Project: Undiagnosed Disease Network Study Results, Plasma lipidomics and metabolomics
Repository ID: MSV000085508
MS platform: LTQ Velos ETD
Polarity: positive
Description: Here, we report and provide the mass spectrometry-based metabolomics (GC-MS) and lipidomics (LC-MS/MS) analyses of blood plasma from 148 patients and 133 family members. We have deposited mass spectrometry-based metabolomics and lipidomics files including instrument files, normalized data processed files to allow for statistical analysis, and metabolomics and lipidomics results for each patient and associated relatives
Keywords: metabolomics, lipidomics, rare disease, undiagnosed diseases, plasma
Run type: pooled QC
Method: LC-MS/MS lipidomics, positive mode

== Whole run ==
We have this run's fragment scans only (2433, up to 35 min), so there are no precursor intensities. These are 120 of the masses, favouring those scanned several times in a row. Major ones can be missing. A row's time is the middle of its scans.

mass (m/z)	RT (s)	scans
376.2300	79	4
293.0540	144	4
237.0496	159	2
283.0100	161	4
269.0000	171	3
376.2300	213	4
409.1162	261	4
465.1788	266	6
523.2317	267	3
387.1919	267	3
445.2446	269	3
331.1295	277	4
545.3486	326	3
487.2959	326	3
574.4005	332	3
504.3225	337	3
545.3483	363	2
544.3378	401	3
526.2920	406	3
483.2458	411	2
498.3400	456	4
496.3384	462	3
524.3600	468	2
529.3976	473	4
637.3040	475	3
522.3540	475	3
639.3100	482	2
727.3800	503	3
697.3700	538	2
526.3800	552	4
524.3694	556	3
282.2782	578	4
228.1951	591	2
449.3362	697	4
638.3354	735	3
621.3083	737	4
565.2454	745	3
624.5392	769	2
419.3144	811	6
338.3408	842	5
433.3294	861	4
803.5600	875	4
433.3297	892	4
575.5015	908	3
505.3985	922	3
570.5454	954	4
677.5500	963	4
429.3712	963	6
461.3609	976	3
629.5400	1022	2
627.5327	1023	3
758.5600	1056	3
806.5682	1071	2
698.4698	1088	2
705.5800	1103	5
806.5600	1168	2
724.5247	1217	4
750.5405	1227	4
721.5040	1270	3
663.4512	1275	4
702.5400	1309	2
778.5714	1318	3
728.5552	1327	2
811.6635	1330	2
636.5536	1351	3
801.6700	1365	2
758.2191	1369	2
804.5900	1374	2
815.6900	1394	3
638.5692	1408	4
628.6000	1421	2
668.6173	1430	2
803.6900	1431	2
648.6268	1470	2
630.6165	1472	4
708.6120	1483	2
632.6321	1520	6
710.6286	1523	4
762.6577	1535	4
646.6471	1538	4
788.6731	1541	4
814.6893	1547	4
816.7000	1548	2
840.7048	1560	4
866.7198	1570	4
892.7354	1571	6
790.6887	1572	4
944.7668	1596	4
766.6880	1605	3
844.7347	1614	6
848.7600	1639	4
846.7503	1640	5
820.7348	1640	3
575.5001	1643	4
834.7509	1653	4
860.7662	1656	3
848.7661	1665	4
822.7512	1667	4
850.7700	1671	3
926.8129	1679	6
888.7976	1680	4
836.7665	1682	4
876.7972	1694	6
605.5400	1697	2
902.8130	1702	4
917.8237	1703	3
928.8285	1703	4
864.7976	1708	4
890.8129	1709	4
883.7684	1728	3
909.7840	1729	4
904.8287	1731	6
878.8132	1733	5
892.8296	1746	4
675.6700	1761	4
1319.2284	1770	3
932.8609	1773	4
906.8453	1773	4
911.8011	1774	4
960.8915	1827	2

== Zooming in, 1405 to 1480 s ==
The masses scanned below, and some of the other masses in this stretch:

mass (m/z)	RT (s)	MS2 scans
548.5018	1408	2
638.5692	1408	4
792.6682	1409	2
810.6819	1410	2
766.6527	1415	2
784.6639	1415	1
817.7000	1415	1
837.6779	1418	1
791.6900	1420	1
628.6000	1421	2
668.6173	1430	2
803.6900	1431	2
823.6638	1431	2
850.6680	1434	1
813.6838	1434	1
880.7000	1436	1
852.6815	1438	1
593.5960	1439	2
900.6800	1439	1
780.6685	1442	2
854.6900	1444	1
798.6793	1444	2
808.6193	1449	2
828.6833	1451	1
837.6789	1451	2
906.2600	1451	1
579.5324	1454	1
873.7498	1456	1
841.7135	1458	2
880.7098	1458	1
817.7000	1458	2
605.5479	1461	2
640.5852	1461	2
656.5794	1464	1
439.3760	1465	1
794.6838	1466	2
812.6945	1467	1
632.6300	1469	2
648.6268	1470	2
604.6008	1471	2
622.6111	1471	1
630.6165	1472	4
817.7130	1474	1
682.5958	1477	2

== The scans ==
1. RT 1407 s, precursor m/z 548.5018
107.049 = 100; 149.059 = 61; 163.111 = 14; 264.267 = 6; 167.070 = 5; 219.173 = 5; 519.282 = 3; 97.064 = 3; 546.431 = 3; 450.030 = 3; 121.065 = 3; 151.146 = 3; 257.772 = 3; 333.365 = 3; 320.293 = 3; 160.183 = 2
[M+NH4]+ of C35H62O3; probably Irganox 1076, CCCCCCCCCCCCCCCCCCOC(=O)CCc1cc(C(C)(C)C)c(O)c(C(C)(C)C)c1 or a near isomer. Likely class: Fatty Acyls.
Peak assignments:
- m/z 219.173 C15H23O+
- m/z 167.070 C9H11O3+
- m/z 163.111 C11H15O+
- m/z 149.059 C9H9O2+
- m/z 107.049 C7H7O+

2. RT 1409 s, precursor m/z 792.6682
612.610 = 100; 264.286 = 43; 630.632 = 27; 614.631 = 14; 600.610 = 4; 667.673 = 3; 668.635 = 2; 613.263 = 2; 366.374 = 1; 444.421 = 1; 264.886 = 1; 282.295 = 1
Ion formula C48H90NO7+; adduct and structure open. This scan alone may not settle the call.

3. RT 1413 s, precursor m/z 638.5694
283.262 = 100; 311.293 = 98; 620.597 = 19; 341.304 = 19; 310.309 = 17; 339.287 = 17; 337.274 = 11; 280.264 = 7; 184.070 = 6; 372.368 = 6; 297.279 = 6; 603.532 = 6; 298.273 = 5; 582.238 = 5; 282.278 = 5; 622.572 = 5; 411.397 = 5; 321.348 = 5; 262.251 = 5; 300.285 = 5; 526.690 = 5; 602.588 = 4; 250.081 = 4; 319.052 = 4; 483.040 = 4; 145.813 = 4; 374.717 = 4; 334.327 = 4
Ion C39H76NO5+, likely [M+NH4]+ of C39H72O5; structure open.
Peak assignments:
- m/z 603.532 C39H71O4+ (loss of H2O + NH3)
- m/z 341.304 C21H41O3+
- m/z 339.287 C21H39O3+
- m/z 337.274 C21H37O3+
- m/z 311.293 C20H39O2+
- m/z 310.309 C20H40NO+
- m/z 298.273 C18H36NO2+
- m/z 297.279 C19H37O2+
- m/z 283.262 C18H35O2+
- m/z 282.278 C18H36NO+
- m/z 280.264 C18H34NO+
- m/z 262.251 C18H32N+

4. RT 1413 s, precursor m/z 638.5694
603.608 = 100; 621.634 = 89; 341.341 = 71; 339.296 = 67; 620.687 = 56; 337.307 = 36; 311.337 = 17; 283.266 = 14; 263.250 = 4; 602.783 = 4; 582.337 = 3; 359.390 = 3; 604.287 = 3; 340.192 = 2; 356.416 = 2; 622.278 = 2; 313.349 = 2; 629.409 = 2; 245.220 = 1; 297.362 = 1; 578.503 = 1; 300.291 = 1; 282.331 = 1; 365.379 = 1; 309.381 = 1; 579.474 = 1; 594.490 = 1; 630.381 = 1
Ion formula probably C39H76NO5+. Some main peaks are unassigned, so the spectrum may be mixed.

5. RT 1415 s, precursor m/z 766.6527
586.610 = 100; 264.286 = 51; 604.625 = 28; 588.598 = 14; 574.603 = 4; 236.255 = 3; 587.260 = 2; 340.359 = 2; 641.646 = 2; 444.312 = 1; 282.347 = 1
Ion formula C46H88NO7+; adduct and structure open. This scan alone may not settle the call.

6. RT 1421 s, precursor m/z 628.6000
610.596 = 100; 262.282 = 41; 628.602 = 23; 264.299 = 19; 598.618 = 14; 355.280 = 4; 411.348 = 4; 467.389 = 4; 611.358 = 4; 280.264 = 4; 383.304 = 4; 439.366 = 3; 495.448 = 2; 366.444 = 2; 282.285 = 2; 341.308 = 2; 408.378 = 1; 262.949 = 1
Ion formula C42H78NO2+; adduct and structure open. This scan alone may not settle the call.

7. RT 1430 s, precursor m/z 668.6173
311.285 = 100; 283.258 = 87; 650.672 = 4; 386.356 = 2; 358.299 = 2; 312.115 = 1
Ion formula probably C41H82NO5+.

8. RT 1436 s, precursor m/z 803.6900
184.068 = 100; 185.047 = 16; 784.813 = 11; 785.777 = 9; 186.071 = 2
Ion formula probably C46H94N2O6P+. What was isolated is the M+2 isotope of that ion.

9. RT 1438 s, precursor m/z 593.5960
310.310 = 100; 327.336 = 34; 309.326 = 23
[M+H]+ of C38H76N2O2; probably CCCCCCCCCCCCCCCCCC(=O)NCCNC(=O)CCCCCCCCCCCCCCCCC or a near isomer. Likely class: Fatty Acyls.
Peak assignments:
- m/z 327.336 C20H43N2O+
- m/z 310.310 C20H40NO+
- m/z 309.326 C20H41N2+

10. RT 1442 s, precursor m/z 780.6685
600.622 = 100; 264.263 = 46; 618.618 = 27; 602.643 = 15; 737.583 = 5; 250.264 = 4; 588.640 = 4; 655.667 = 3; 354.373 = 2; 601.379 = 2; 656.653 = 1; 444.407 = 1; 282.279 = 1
Ion formula probably C47H90NO7+.

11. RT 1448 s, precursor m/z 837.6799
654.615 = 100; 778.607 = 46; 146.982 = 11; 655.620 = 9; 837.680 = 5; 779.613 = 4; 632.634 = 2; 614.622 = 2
Probably SM 42:1;O2, C47H95N2O6P, as [M+Na]+.
Peak assignments:
- m/z 837.680 precursor
- m/z 778.607 C44H86NNaO6P+ (loss of C3H9N)
- m/z 146.982 C2H5NaO4P+

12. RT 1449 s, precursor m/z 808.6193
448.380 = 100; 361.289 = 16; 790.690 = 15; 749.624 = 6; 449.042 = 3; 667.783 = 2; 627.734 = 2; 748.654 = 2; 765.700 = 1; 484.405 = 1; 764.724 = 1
Ion formula C47H87NO7P+; adduct and structure open. Likely class: Glycerophospholipids. This scan alone may not settle the call.
Peak assignments:
- m/z 361.289 C27H37+

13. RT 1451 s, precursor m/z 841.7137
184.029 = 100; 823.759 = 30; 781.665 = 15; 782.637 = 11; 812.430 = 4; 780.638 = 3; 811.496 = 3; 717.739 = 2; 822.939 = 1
Ion formula probably C49H98N2O6P+. This scan alone may not settle the call.

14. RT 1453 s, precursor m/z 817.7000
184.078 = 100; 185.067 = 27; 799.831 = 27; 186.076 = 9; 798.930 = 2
Ion formula probably C47H96N2O6P+. What was isolated is the M+2 isotope of that ion.

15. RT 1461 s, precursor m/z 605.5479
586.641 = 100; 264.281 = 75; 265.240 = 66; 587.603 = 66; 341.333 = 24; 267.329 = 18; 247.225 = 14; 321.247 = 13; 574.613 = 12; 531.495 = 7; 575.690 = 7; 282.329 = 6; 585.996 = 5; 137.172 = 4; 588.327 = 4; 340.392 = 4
Ion formula C39H73O4+; adduct and structure open. This scan alone may not settle the call.

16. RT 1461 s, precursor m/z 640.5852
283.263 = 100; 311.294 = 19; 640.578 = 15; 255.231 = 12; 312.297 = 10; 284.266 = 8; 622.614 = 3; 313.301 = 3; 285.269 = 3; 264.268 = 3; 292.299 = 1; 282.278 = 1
Ion formula probably C39H78NO5+.
Peak assignments:
- m/z 640.578 precursor
- m/z 311.294 C20H39O2+
- m/z 283.263 C18H35O2+
- m/z 255.231 C16H31O2+

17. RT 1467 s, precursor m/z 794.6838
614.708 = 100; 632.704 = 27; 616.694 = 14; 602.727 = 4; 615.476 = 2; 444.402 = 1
Ion formula C48H92NO7+; adduct and structure open. This scan alone may not settle the call. Some main peaks are unassigned, so the spectrum may be mixed.

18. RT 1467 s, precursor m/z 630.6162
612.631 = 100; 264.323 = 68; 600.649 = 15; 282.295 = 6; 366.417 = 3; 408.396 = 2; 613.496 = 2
Reads as inorganic or metal-containing ion.

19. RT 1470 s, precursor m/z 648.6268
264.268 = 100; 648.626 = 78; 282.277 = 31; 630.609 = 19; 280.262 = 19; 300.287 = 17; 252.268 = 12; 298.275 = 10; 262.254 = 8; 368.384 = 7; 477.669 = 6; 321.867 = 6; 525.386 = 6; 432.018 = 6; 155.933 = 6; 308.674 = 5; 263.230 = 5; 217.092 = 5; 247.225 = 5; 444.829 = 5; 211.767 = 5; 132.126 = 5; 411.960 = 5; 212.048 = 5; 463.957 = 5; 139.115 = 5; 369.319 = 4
Level 3: Cer 18:1;O2/24:1 | C42H81NO3 | [M+H]+.
Peak assignments:
- m/z 648.626 precursor
- m/z 282.277 C18H36NO+
- m/z 280.262 C18H34NO+
- m/z 264.268 C18H34N+
- m/z 252.268 C17H34N+
- m/z 247.225 C14H31O3+

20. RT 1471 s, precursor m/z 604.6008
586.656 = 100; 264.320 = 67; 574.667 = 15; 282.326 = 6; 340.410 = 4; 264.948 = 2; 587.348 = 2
Ion formula probably C40H78NO2+. This scan alone may not settle the call. Some main peaks are unassigned, so the spectrum may be mixed.

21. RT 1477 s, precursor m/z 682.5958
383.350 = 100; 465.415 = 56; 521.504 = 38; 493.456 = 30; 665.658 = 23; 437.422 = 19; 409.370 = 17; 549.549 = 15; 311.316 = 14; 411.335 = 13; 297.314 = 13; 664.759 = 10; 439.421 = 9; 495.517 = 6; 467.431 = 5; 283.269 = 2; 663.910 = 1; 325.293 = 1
Ion formula probably C41H80NO6+.
Peak assignments:
- m/z 383.350 C24H47O3+
- m/z 297.314 C20H41O+

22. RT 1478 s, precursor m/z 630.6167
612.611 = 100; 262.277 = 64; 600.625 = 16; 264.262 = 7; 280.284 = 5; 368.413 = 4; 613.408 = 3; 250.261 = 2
Appears at about the same time as scan 19, and together they fit one molecule, C42H81NO3, as [M+H]+ there and [M+H-H2O]+ here. That would make the ion C42H80NO2+.

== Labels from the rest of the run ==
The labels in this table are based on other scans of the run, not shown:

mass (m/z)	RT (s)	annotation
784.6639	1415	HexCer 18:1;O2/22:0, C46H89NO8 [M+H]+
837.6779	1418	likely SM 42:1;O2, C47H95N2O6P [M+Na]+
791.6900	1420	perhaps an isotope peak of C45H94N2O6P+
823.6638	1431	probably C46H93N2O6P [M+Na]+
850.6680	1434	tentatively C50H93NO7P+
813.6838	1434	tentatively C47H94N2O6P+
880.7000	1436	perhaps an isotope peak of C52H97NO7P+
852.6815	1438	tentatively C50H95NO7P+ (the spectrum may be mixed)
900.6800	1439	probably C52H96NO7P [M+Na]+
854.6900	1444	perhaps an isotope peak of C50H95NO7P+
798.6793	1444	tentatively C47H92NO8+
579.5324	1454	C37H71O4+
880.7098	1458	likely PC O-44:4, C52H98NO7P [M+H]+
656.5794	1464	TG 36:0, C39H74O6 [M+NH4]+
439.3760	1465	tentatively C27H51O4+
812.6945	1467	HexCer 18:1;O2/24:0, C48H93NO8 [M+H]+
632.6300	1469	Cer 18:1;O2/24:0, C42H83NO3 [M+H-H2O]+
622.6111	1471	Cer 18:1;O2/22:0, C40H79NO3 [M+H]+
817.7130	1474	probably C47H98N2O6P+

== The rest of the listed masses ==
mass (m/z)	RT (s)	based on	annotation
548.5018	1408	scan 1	likely Irganox 1076 or an isomer, C35H62O3 [M+NH4]+, usually a lab contaminant
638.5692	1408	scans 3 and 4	probably C39H72O5 [M+NH4]+
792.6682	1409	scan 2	probably C48H90NO7+
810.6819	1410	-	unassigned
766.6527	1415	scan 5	probably C46H88NO7+
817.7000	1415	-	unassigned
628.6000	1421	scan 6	probably C42H78NO2+
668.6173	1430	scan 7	tentatively C41H82NO5+
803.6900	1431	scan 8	perhaps an isotope peak of C46H94N2O6P+
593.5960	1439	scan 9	likely CCCCCCCCCCCCCCCCCC(=O)NCCNC(=O)CCCCCCCCCCCCCCCCC or an isomer, C38H76N2O2 [M+H]+, usually a lab contaminant
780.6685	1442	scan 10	tentatively C47H90NO7+
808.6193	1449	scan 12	probably C47H87NO7P+
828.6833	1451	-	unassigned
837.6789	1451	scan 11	likely SM 42:1;O2, C47H95N2O6P [M+Na]+
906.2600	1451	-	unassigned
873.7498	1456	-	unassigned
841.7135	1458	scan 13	tentatively C49H98N2O6P+
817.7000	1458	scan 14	perhaps an isotope peak of C47H96N2O6P+
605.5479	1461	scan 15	probably C39H73O4+
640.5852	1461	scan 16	tentatively C39H78NO5+
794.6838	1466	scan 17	probably C48H92NO7+ (the spectrum may be mixed)
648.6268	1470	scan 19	Cer 18:1;O2/24:1, C42H81NO3 [M+H]+
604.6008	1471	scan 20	tentatively C40H78NO2+ (the spectrum may be mixed)
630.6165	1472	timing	probably [M+H-H2O]+ of the molecule that gives 648.6268 (Cer 18:1;O2/24:1)
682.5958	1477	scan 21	tentatively C41H80NO6+

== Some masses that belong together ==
- At 1470 s, 2 masses probably come from one molecule, Cer 18:1;O2/24:1 (C42H81NO3): 648.6268 [M+H]+ and 630.6165 [M+H-H2O]+.